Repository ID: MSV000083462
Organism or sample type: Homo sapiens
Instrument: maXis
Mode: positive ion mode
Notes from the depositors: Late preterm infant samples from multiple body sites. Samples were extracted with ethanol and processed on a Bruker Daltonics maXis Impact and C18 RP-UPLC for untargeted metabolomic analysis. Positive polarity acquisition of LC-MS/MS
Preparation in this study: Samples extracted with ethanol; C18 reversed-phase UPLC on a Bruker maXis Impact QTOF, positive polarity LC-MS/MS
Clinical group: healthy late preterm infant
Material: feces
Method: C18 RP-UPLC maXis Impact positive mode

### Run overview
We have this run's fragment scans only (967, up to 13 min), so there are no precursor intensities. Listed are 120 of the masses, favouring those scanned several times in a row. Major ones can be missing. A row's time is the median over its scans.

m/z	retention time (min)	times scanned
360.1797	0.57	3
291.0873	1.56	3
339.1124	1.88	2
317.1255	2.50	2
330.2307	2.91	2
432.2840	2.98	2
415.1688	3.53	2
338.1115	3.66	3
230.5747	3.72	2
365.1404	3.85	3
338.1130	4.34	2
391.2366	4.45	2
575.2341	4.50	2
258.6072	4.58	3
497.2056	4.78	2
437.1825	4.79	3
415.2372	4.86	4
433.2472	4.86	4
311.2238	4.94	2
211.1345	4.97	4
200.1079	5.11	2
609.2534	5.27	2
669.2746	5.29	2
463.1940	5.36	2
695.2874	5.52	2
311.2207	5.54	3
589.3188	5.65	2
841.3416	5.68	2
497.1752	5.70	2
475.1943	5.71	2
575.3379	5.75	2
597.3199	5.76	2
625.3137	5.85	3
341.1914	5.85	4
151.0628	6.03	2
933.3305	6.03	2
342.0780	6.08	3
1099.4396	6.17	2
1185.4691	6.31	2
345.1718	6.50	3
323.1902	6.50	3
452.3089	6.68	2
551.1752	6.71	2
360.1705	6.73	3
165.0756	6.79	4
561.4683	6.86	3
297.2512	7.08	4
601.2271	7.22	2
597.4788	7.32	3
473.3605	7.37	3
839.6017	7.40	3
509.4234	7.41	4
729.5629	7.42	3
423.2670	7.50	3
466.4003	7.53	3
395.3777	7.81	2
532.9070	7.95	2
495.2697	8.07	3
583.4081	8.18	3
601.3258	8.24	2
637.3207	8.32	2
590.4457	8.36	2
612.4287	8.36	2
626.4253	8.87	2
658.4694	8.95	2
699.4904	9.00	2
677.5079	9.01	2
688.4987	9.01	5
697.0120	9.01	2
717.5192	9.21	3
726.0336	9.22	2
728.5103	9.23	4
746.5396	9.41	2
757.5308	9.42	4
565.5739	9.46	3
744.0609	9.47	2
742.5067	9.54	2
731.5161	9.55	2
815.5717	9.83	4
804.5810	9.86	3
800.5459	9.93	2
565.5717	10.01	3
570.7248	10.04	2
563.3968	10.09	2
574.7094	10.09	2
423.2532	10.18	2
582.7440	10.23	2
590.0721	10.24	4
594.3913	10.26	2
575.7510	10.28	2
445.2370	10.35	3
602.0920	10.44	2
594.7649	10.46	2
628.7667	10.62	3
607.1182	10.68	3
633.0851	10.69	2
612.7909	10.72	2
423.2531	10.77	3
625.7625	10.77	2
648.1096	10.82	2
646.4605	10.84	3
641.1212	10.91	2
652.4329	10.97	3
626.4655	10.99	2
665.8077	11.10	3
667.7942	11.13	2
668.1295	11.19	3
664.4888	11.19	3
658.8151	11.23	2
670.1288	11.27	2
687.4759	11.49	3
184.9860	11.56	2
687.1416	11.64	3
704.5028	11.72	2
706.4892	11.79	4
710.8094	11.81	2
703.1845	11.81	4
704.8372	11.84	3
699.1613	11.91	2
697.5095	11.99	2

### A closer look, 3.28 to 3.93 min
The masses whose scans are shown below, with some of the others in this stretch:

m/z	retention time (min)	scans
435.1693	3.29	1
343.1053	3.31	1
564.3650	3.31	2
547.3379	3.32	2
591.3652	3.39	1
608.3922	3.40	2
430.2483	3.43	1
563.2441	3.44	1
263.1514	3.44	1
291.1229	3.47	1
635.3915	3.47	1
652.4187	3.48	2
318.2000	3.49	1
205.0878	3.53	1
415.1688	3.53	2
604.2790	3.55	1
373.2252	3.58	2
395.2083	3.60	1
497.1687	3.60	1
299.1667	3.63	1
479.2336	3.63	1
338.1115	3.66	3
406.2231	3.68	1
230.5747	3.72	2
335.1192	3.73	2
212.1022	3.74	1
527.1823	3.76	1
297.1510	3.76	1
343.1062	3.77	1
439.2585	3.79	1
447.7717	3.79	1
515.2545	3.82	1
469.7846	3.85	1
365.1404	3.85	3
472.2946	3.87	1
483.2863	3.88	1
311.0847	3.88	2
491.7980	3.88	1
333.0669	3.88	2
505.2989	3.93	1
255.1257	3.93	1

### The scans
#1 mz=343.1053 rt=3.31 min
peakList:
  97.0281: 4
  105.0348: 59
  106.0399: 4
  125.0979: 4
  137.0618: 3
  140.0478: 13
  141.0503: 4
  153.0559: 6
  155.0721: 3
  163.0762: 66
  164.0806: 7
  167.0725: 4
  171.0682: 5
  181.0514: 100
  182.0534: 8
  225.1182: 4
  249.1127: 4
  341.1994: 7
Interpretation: Tentatively COc1cc(C(=O)OCC2OC(O)C(O)C(O)C2O)cc(OC)c1O or a related isomer (C15H20O10, [M+H-H2O]+). Estimated probability 0.51.
Annotated peaks: 97.0281 = C5H5O2+ | 105.0348 = C7H5O+ | 153.0559 = C8H9O3+ (C7H10O6 lost) | 163.0762 = C10H11O2+ (C5H8O7 lost) | 167.0725 = C9H11O3+ (C6H8O6 lost) | 171.0682 = C8H11O4+ (C7H8O5 lost) | 181.0514 = C9H9O4+ (C6H10O5 lost)
Candidates for C15H20O10 [M+H-H2O]+, with the chance of each: COc1cc(C(=O)OCC2OC(O)C(O)C(O)C2O)cc(OC)c1O: 30% | Benzoic acid + 1O, 2MeO, O-Hex, COc1cc(C(=O)OC2OC(CO)C(O)C(O)C2O)cc(OC)c1O: 8% | COc1cc(C(=O)OC2C(O)OC(CO)C(O)C2O)cc(OC)c1O: 5% | COc1cc(C(=O)OC2C(O)C(O)OC(CO)C2O)cc(OC)c1O (in silico): 4% | something else: 53%

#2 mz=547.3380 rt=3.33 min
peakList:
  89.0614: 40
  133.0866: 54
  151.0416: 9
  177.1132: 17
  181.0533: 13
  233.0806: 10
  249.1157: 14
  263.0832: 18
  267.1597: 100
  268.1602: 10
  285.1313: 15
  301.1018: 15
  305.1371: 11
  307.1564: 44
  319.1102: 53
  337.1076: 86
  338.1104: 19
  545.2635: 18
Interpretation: Ion formula probably C24H51O13+. This scan alone may not settle the call. Much of the strong signal is not assigned to this ion.

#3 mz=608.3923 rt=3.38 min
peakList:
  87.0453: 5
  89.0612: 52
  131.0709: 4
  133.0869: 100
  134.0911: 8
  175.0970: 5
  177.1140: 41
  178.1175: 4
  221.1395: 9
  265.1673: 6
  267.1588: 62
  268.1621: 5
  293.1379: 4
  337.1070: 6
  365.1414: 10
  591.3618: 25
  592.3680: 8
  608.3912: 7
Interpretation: Tentatively HO-PEG13-OH, OCCOCCOCCOCCOCCOCCOCCOCCOCCOCCOCCOCCOCCO (C26H54O14, [M+NH4]+). Estimated probability 0.62. Class: Organooxygen compounds.
Annotated peaks: 87.0453 = C4H7O2+ | 89.0612 = C4H9O2+ | 131.0709 = C6H11O3+ | 133.0869 = C6H13O3+ | 175.0970 = C8H15O4+ | 177.1140 = C8H17O4+ | 221.1395 = C10H21O5+ | 265.1673 = C12H25O6+ | 267.1588 = C15H23O4+ | 293.1379 = C16H21O5+ | 591.3618 = C26H55O14+ (NH3 lost) | 608.3912 = C26H58NO14+ precursor
Candidates for C26H54O14 [M+NH4]+, with the chance of each: HO-PEG13-OH, OCCOCCOCCOCCOCCOCCOCCOCCOCCOCCOCCOCCOCCO: 62% | something else: 38%

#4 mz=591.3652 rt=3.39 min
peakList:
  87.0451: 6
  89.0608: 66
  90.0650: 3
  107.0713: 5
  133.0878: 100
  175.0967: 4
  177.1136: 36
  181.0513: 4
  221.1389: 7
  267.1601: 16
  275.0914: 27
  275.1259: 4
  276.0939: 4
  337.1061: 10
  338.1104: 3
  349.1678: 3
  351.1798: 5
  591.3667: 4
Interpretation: Comes out with scan 3, and the two masses fit one molecule, C26H54O14, as [M+NH4]+ there and [M+H]+ here. Tentatively HO-PEG13-OH, OCCOCCOCCOCCOCCOCCOCCOCCOCCOCCOCCOCCOCCO (C26H54O14, [M+H]+). Estimated probability 0.68. Class: Organooxygen compounds. This scan alone may not settle the call.
Annotated peaks: 87.0451 = C4H7O2+ | 89.0608 = C4H9O2+ | 107.0713 = C4H11O3+ | 133.0878 = C6H13O3+ | 175.0967 = C8H15O4+ | 177.1136 = C8H17O4+ | 221.1389 = C10H21O5+ | 267.1601 = C15H23O4+ | 275.0914 = C15H15O5+ | 591.3667 = C26H55O14+ precursor
Candidates for C26H54O14 [M+H]+, with the chance of each: HO-PEG13-OH, OCCOCCOCCOCCOCCOCCOCCOCCOCCOCCOCCOCCOCCO: 68% | something else: 32%

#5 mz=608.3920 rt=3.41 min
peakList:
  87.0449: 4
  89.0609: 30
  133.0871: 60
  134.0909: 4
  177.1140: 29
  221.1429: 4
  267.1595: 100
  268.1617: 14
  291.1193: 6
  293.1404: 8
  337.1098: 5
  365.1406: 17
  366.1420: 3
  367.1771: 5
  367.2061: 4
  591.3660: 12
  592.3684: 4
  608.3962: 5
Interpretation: Tentatively HO-PEG13-OH, OCCOCCOCCOCCOCCOCCOCCOCCOCCOCCOCCOCCOCCO (C26H54O14, [M+NH4]+). Estimated probability 0.67.
Annotated peaks: 89.0609 = C4H9O2+ | 133.0871 = C6H13O3+ | 177.1140 = C8H17O4+ | 267.1595 = C15H23O4+ | 293.1404 = C16H21O5+ | 591.3660 = C26H55O14+ (NH3 lost) | 608.3962 = C26H58NO14+ precursor
Candidates for C26H54O14 [M+NH4]+, with the chance of each: HO-PEG13-OH, OCCOCCOCCOCCOCCOCCOCCOCCOCCOCCOCCOCCOCCO: 67% | something else: 33%

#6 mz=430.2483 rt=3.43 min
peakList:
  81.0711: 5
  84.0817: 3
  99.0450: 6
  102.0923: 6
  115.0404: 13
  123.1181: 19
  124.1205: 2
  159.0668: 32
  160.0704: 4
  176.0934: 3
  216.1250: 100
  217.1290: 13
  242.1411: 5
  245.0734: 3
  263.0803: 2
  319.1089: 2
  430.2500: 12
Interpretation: Likely COC(=O)CCC(=O)OCCN1C(C)(C)CC(OC(=O)CCC(=O)OC)CC1(C)C (C21H35NO8, [M+H]+). Estimated probability 0.78. Class: Carboxylic acids and derivatives.
Annotated peaks: 81.0711 = C6H9+ | 99.0450 = C5H7O2+ | 102.0923 = C5H12NO+ | 115.0404 = C5H7O3+ from *C(=O)CCC(=O)OC | 123.1181 = C9H15+ | 159.0668 = C7H11O4+ from *CCOC(=O)CCC(=O)OC | 216.1250 = C10H18NO4+ | 242.1411 = C12H20NO4+ (C9H16O4 lost) | 430.2500 = C21H36NO8+ precursor
Candidates for C21H35NO8 [M+H]+, with the chance of each: COC(=O)CCC(=O)OCCN1C(C)(C)CC(OC(=O)CCC(=O)OC)CC1(C)C: 78% | something else: 22%

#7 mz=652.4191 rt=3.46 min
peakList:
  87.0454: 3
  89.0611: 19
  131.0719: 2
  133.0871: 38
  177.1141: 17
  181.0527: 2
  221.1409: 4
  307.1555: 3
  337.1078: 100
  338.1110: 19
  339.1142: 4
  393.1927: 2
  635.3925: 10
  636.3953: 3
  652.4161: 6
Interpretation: Ion formula probably C28H62NO15+.

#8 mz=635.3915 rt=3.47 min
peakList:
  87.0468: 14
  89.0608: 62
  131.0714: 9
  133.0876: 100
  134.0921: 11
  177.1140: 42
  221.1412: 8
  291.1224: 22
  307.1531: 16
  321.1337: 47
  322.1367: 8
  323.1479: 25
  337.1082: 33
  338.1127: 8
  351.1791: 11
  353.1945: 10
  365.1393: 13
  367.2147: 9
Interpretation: Likely HO-PEG14-OH, OCCOCCOCCOCCOCCOCCOCCOCCOCCOCCOCCOCCOCCOCCO (C28H58O15, [M+H]+). Estimated probability 0.79.
Annotated peaks: 89.0608 = C4H9O2+ from *CCOCCO | 131.0714 = C6H11O3+ | 133.0876 = C6H13O3+ from *CCOCCOCCO | 177.1140 = C8H17O4+ from *CCOCCOCCOCCO | 221.1412 = C10H21O5+ from *CCOCCOCCOCCOCCO | 291.1224 = C16H19O5+ | 321.1337 = C17H21O6+
Candidates for C28H58O15 [M+H]+, with the chance of each: HO-PEG14-OH, OCCOCCOCCOCCOCCOCCOCCOCCOCCOCCOCCOCCOCCOCCO: 79% | something else: 21%

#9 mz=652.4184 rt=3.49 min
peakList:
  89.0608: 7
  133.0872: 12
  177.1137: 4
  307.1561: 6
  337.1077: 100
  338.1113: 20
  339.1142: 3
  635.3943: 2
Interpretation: Comes out with scan 8, and together they fit one molecule, C28H58O15, as [M+H]+ there and [M+NH4]+ here. That would make the ion C28H62NO15+.

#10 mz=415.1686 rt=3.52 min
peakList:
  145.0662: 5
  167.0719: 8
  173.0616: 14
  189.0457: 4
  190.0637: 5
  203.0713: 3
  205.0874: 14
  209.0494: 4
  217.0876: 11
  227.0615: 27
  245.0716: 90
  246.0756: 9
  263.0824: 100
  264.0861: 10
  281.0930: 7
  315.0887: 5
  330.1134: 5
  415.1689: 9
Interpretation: Reads as metal adduct ion. Estimated probability 0.81.

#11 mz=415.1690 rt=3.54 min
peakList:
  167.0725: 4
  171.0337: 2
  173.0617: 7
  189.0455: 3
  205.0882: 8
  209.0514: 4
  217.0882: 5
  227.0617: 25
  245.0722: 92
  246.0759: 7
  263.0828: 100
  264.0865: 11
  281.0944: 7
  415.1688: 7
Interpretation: Ion formula probably C30H23O2+. Possibly formed in the source. Much of the strong signal is not assigned to this ion.

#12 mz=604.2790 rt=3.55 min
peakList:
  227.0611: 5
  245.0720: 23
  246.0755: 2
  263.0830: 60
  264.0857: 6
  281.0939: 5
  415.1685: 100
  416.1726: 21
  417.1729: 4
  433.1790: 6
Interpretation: Ion C30H39N5NaO7+, likely [M+Na]+ of C30H39N5O7; structure open. This ion alone may not settle the call. Estimated probability 0.71.

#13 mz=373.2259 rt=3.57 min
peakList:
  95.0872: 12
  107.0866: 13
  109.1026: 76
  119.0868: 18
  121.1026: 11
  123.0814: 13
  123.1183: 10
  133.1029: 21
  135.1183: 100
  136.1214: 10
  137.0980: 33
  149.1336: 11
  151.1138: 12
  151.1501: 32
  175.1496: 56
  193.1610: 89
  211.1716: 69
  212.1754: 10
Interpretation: Tentatively CC1=C(CCC(C)OC2OC(CO)C(O)C(O)C2O)C(C)(C)CC(=O)C1 or a related isomer (C19H32O7, [M+H]+). Estimated probability 0.51. Class: Fatty Acyls. This scan alone may not settle the call.
Annotated peaks: 95.0872 = C7H11+ | 107.0866 = C8H11+ | 109.1026 = C8H13+ | 119.0868 = C9H11+ | 121.1026 = C9H13+ | 123.0814 = C8H11O+ | 123.1183 = C9H15+ | 133.1029 = C10H13+ | 135.1183 = C10H15+ | 137.0980 = C9H13O+ | 149.1336 = C11H17+ | 151.1138 = C10H15O+ | 151.1501 = C11H19+ | 175.1496 = C13H19+ (C6H14O7 lost) | 193.1610 = C13H21O+ (C6H12O6 lost) | 211.1716 = C13H23O2+ (C6H10O5 lost)

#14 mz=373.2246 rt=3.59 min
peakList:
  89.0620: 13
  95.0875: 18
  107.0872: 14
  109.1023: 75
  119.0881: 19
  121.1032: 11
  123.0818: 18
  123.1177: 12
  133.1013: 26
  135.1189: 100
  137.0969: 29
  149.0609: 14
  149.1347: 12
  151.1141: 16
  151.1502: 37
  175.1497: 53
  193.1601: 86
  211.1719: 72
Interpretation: Ion C19H33O7+, likely [M+H]+ of C19H32O7; structure open. Estimated probability 0.97.
Annotated peaks: 89.0620 = C4H9O2+ | 95.0875 = C7H11+ | 107.0872 = C8H11+ | 109.1023 = C8H13+ | 119.0881 = C9H11+ | 121.1032 = C9H13+ | 123.0818 = C8H11O+ | 123.1177 = C9H15+ | 133.1013 = C10H13+ | 135.1189 = C10H15+ | 137.0969 = C9H13O+ | 149.0609 = C9H9O2+ | 149.1347 = C11H17+ | 151.1141 = C10H15O+ | 151.1502 = C11H19+ | 175.1497 = C13H19+ (C6H14O7 lost) | 193.1601 = C13H21O+ (C6H12O6 lost) | 211.1719 = C13H23O2+ (C6H10O5 lost)
Candidates for C19H32O7 [M+H]+, with the chance of each: CC1=CC(=O)CC(C)(C)C1CCC(C)OC1OC(CO)C(O)C(O)C1O: 12% | something else: 88%

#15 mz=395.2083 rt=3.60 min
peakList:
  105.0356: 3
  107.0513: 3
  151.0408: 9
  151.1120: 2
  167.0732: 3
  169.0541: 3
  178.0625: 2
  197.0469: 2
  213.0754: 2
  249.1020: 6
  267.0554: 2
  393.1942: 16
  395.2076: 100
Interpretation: Comes out with scan 13, and the two masses fit one molecule, C19H32O7, as [M+H]+ there and [M+Na]+ here. From this scan alone: Ranked ion formulas (unconfirmed): C22H27N4O3+, score 0.45. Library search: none.

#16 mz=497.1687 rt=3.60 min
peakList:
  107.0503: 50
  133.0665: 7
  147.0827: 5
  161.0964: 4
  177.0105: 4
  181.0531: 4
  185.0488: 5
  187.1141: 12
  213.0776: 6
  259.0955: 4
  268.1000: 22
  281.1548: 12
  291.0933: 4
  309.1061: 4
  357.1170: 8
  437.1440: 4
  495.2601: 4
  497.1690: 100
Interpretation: Ion formula probably C21H30NaO12+. This scan alone may not settle the call. Estimated probability 0.65.
Annotated peaks: 107.0503 = C7H7O+ | 133.0665 = C9H9O+ | 147.0827 = C10H11O+ | 187.1141 = C13H15O+ | 213.0776 = C10H13O5+ | 291.0933 = C8H19O11+ | 437.1440 = C19H26NaO10+ (C2H4O2 lost) | 497.1690 = C21H30NaO12+ precursor

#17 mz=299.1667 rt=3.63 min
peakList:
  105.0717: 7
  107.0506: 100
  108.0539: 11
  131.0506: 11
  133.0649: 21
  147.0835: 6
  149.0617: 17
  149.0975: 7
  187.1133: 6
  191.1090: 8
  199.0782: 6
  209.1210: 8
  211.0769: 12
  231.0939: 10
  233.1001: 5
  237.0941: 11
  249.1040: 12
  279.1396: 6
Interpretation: Ion C19H23O3+, likely [M+H]+ of C19H22O3; structure open. Estimated probability 0.80.
Annotated peaks: 105.0717 = C8H9+ (C11H14O3 lost) | 107.0506 = C7H7O+ (C12H16O2 lost) | 131.0506 = C9H7O+ (C10H16O2 lost) | 133.0649 = C9H9O+ (C10H14O2 lost) | 149.0617 = C9H9O2+ (C10H14O lost) | 149.0975 = C10H13O+ (C9H10O2 lost) | 187.1133 = C13H15O+ (C6H8O2 lost) | 191.1090 = C12H15O2+ (C7H8O lost) | 199.0782 = C13H11O2+ (C6H12O lost) | 209.1210 = C12H17O3+ (C7H6 lost) | 211.0769 = C14H11O2+ (C5H12O lost) | 233.1001 = C17H13O+ | 237.0941 = C16H13O2+

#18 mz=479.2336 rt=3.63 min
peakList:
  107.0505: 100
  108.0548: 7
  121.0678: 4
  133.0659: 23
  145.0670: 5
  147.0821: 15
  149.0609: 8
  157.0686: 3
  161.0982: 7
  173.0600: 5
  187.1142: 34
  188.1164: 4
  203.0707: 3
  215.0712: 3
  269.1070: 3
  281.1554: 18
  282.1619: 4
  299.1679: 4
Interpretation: Tentatively OCC1OC(OC(CCc2ccc(O)cc2)CC(O)CCc2ccc(O)cc2)C(O)C(O)C1O or a related isomer (C25H34O9, [M+H]+). Estimated probability 0.51. Class: Diarylheptanoids.
Annotated peaks: 107.0505 = C7H7O+ | 133.0659 = C9H9O+ | 145.0670 = C10H9O+ | 147.0821 = C10H11O+ | 149.0609 = C9H9O2+ | 161.0982 = C11H13O+ | 173.0600 = C11H9O2+ | 187.1142 = C13H15O+ | 281.1554 = C19H21O2+ (C6H14O7 lost) | 299.1679 = C19H23O3+ (C6H12O6 lost)
Candidates for C25H34O9 [M+H]+, with the chance of each: OCC1OC(OC(CCc2ccc(O)cc2)CC(O)CCc2ccc(O)cc2)C(O)C(O)C1O: 32% | OCC1OC(OC(CCc2ccc(O)cc2)C(O)CCCc2ccc(O)cc2)C(O)C(O)C1O: 4% | something else: 64%

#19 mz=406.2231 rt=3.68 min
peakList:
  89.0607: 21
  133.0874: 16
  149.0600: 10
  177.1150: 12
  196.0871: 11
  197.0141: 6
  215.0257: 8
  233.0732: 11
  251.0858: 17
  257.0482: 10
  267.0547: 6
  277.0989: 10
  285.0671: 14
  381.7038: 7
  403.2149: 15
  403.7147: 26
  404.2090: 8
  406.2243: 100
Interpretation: Fragments with one fitting formula: 89.0607 C4H9O2+. Formula: undetermined. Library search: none.

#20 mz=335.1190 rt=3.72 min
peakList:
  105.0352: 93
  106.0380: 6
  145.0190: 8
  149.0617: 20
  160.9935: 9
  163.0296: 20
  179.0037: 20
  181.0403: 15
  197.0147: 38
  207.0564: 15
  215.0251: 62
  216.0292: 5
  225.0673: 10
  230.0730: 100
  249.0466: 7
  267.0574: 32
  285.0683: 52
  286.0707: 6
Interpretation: Losses from the precursor: C5H8 to 267.0574. Ranked ion formulas (unconfirmed): C15H19N4O3S+, score 0.12. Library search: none.

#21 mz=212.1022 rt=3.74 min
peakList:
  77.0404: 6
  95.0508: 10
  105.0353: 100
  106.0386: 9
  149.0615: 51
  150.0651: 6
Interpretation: Tentatively 2-(2-Hydroxyethoxy)ethyl benzoate, O=C(OCCOCCO)c1ccccc1 (C11H14O4, [M+H]+). Estimated probability 0.65. Class: Benzene and substituted derivatives. What was isolated is the M+1 isotope of that ion.

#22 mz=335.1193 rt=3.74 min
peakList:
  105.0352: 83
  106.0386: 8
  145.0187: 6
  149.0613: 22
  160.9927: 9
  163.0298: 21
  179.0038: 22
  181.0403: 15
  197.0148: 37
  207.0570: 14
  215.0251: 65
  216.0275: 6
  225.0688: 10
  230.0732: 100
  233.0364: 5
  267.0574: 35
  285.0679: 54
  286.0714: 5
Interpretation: Losses from the precursor: C5H8 to 267.0574. Ranked ion formulas (unconfirmed): C15H19N4O3S+, score 0.15. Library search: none.

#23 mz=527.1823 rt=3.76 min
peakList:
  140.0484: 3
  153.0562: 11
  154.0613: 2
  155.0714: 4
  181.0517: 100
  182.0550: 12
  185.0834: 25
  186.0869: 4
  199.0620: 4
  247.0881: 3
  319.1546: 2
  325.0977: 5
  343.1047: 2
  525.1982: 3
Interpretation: Tentatively COc1cc(C(=O)OCC2OC(Oc3cc(OC)c(OC)c(OC)c3)C(O)C(O)C2O)cc(OC)c1O or a related isomer (C24H30O13, [M+H]+). Estimated probability 0.53. Class: Tannins.
Annotated peaks: 153.0562 = C8H9O3+ | 181.0517 = C9H9O4+ | 185.0834 = C9H13O4+ | 325.0977 = C15H17O8+
Candidates for C24H30O13 [M+H]+, with the chance of each: COc1cc(C(=O)OCC2OC(Oc3cc(OC)c(OC)c(OC)c3)C(O)C(O)C2O)cc(OC)c1O: 12% | COc1cc(OC)c(OC2OC(COC(=O)c3cc(OC)c(O)c(OC)c3)C(O)C(O)C2O)c(OC)c1 (in silico): 4% | something else: 84%

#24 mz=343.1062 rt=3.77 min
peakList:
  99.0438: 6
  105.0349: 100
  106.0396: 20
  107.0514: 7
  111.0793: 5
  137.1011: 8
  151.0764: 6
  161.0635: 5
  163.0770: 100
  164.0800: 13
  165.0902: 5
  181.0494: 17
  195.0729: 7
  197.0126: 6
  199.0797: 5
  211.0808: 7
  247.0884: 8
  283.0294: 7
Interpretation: Ion C15H19O9+, likely [M+H-H2O]+ of C15H20O10; structure open. This scan alone may not settle the call. Estimated probability 0.73.
Annotated peaks: 99.0438 = C5H7O2+ | 105.0349 = C7H5O+ | 107.0514 = C7H7O+ | 111.0793 = C7H11O+ | 151.0764 = C9H11O2+ (C6H8O7 lost) | 163.0770 = C10H11O2+ (C5H8O7 lost) | 165.0902 = C10H13O2+ (C5H6O7 lost) | 181.0494 = C9H9O4+ (C6H10O5 lost) | 211.0808 = C7H15O7+ (C8H4O2 lost)
Candidates for C15H20O10 [M+H-H2O]+, with the chance of each: COc1cc(C(=O)OCC2OC(O)C(O)C(O)C2O)cc(OC)c1O: 24% | Benzoic acid + 1O, 2MeO, O-Hex, COc1cc(C(=O)OC2OC(CO)C(O)C(O)C2O)cc(OC)c1O: 7% | COc1cc(C(=O)OC2C(O)OC(CO)C(O)C2O)cc(OC)c1O: 4% | COc1cc(C(=O)OC2C(O)C(O)OC(CO)C2O)cc(OC)c1O (in silico): 3% | something else: 62%

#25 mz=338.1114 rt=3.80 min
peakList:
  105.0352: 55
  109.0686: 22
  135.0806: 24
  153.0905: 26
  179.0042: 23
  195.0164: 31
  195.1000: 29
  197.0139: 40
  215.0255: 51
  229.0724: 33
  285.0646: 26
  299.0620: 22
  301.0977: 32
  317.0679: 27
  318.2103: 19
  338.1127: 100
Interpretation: Ion formula probably C18H18NaO5+. What was isolated is the M+1 isotope of that ion.

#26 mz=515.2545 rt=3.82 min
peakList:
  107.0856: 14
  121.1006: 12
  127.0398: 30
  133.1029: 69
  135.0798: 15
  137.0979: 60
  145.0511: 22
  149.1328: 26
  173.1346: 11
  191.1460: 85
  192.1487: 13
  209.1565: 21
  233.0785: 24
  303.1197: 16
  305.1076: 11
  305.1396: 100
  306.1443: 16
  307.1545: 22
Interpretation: Ion C25H39O11+, likely [M+H]+ of C25H38O11; structure open. Estimated probability 0.85.
Annotated peaks: 107.0856 = C8H11+ | 121.1006 = C9H13+ | 127.0398 = C6H7O3+ | 133.1029 = C10H13+ | 135.0798 = C9H11O+ | 137.0979 = C9H13O+ | 145.0511 = C6H9O4+ | 149.1328 = C11H17+ | 173.1346 = C13H17+ | 191.1460 = C13H19O+ | 209.1565 = C13H21O2+ | 305.1076 = C9H21O11+ | 305.1396 = C17H21O5+ | 307.1545 = C17H23O5+
Candidates for C25H38O11 [M+H]+, with the chance of each: CC1=CC(=O)CC(C)(C)C1C=CC(C)OC1OC(CO)C(O)C(OC(=O)CC(C)(O)CC(=O)O)C1O (in silico): 12% | CC1=CC(=O)CC(C)(C)C1C=CC(C)OC1OC(COC(=O)CC(C)(O)CC(=O)O)C(O)C(O)C1O (in silico): 4% | something else: 84%

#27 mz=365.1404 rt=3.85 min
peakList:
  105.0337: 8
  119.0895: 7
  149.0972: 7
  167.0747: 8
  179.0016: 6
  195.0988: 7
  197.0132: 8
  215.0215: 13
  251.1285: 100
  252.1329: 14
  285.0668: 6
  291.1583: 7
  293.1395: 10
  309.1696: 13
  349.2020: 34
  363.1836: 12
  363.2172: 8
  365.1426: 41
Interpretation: Ion C20H22NaO5+, likely [M+Na]+ of C20H22O5; structure open. This ion alone may not settle the call. Estimated probability 0.85.
Annotated peaks: 105.0337 = C7H5O+ | 149.0972 = C10H13O+ | 195.0988 = C9H16NaO3+ (C11H6O2 lost) | 365.1426 = C20H22NaO5+ precursor

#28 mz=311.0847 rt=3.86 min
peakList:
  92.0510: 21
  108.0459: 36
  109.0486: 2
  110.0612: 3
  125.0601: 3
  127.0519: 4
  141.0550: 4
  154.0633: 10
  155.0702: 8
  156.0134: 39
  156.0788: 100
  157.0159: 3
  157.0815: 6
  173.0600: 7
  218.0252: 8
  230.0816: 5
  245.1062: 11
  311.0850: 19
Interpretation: Tentatively Sulfadimethoxine, COc1cc(NS(=O)(=O)c2ccc(N)cc2)nc(OC)n1 or a related isomer (C12H14N4O4S, [M+H]+). This scan alone may not settle the call. Estimated probability 0.55.
Annotated peaks: 92.0510 = C6H6N+ | 108.0459 = C6H6NO+ | 155.0702 = C8H11O3+ (C4H4N4OS lost) | 156.0134 = C6H6NO2S+ (C6H9N3O2 lost) | 156.0788 = C6H10N3O2+ (C6H5NO2S lost) | 218.0252 = C6H8N3O4S+ (C6H7N lost) | 245.1062 = C12H13N4O2+ (H2O2S lost) | 311.0850 = C12H15N4O4S+ precursor
Candidates for C12H14N4O4S [M+H]+, with the chance of each: Sulfadimethoxine, COc1cc(NS(=O)(=O)c2ccc(N)cc2)nc(OC)n1: 20% | Sulfadoxine, COc1ncnc(NS(=O)(=O)c2ccc(N)cc2)c1OC: 6% | something else: 74%

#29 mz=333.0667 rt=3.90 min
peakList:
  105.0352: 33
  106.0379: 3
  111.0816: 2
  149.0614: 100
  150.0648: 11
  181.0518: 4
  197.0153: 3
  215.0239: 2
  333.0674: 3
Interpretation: Elutes with scan 28, and together they fit one molecule, C12H14N4O4S, as [M+H]+ there and [M+Na]+ here. Tentatively Sulfadimethoxine, COc1cc(NS(=O)(=O)c2ccc(N)cc2)nc(OC)n1 (C12H14N4O4S, [M+Na]+). Estimated probability 0.65. Class: Benzene and substituted derivatives. This ion alone may not settle the call.
Annotated peaks: 105.0352 = C7H5O+ | 149.0614 = C9H9O2+ (C3H5N4NaO2S lost) | 333.0674 = C12H14N4NaO4S+ precursor

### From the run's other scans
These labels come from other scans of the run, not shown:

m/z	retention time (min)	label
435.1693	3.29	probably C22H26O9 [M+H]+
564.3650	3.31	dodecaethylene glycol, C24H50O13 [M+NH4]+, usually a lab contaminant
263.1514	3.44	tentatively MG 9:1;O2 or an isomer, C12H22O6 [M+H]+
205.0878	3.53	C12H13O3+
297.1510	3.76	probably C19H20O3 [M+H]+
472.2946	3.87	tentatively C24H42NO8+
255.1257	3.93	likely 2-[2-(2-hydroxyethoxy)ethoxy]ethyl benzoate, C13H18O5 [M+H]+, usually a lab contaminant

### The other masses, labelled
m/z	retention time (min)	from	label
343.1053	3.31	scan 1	tentatively COc1cc(C(=O)OCC2OC(O)C(O)C(O)C2O)cc(OC)c1O or an isomer, C15H20O10 [M+H-H2O]+
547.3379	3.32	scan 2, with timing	probably [M+H]+ of the molecule that gives 564.3650 (dodecaethylene glycol), usually a lab contaminant
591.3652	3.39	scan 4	tentatively HO-PEG13-OH, C26H54O14 [M+H]+, usually a lab contaminant
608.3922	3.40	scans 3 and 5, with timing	probably [M+NH4]+ of the molecule that gives 591.3652 (tentatively HO-PEG13-OH), usually a lab contaminant
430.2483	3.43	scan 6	likely COC(=O)CCC(=O)OCCN1C(C)(C)CC(OC(=O)CCC(=O)OC)CC1(C)C, C21H35NO8 [M+H]+, usually a lab contaminant
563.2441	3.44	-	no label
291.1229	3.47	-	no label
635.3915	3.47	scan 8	likely HO-PEG14-OH, C28H58O15 [M+H]+, usually a lab contaminant
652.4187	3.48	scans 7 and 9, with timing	probably [M+NH4]+ of the molecule that gives 635.3915 (likely HO-PEG14-OH), usually a lab contaminant
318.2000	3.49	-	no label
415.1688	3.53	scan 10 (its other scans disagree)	probably a metal adduct ion
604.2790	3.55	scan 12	probably C30H39N5O7 [M+Na]+
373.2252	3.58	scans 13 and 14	tentatively CC1=C(CCC(C)OC2OC(CO)C(O)C(O)C2O)C(C)(C)CC(=O)C1 or an isomer, C19H32O7 [M+H]+
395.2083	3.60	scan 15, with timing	probably [M+Na]+ of the molecule that gives 373.2252 (C19H32O7)
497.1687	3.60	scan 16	tentatively C21H30NaO12+
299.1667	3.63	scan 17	probably C19H22O3 [M+H]+
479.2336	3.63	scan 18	tentatively OCC1OC(OC(CCc2ccc(O)cc2)CC(O)CCc2ccc(O)cc2)C(O)C(O)C1O or an isomer, C25H34O9 [M+H]+
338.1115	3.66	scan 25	perhaps an isotope peak of C18H18NaO5+
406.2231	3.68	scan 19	no label
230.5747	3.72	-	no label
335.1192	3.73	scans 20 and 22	no label
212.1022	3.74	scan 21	perhaps an isotope peak of C11H15O4+
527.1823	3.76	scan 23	tentatively COc1cc(C(=O)OCC2OC(Oc3cc(OC)c(OC)c(OC)c3)C(O)C(O)C2O)cc(OC)c1O or an isomer, C24H30O13 [M+H]+
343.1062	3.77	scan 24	probably C15H20O10 [M+H-H2O]+
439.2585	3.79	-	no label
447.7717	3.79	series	likely an ethoxylated polymer, one of a series 44.026 Da apart in neutral mass
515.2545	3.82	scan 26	probably C25H38O11 [M+H]+
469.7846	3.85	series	likely an ethoxylated polymer, one of a series 44.026 Da apart in neutral mass
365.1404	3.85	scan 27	probably C20H22O5 [M+Na]+
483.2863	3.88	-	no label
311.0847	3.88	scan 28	tentatively Sulfadimethoxine or an isomer, C12H14N4O4S [M+H]+, often an added standard
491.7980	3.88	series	likely an ethoxylated polymer, one of a series 44.026 Da apart in neutral mass
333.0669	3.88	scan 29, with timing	probably [M+Na]+ of the molecule that gives 311.0847 (tentatively Sulfadimethoxine or an isomer), often an added standard
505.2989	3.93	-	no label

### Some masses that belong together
- At 3.31 min, 2 masses probably come from one molecule, dodecaethylene glycol (C24H50O13), usually a lab contaminant: 564.3650 [M+NH4]+ and 547.3379 [M+H]+.
- At 3.39 min, 2 masses probably come from one molecule, tentatively HO-PEG13-OH (C26H54O14), usually a lab contaminant: 591.3652 [M+H]+ and 608.3922 [M+NH4]+.
- At 3.47 min, 2 masses probably come from one molecule, likely HO-PEG14-OH (C28H58O15), usually a lab contaminant: 635.3915 [M+H]+ and 652.4187 [M+NH4]+.
- At 3.58 min, 2 masses probably come from one molecule, tentatively CC1=C(CCC(C)OC2OC(CO)C(O)C(O)C2O)C(C)(C)CC(=O)C1 or an isomer (C19H32O7): 373.2252 [M+H]+ and 395.2083 [M+Na]+.
- At 3.88 min, 2 masses probably come from one molecule, tentatively Sulfadimethoxine or an isomer (C12H14N4O4S), often an added standard: 311.0847 [M+H]+ and 333.0669 [M+Na]+.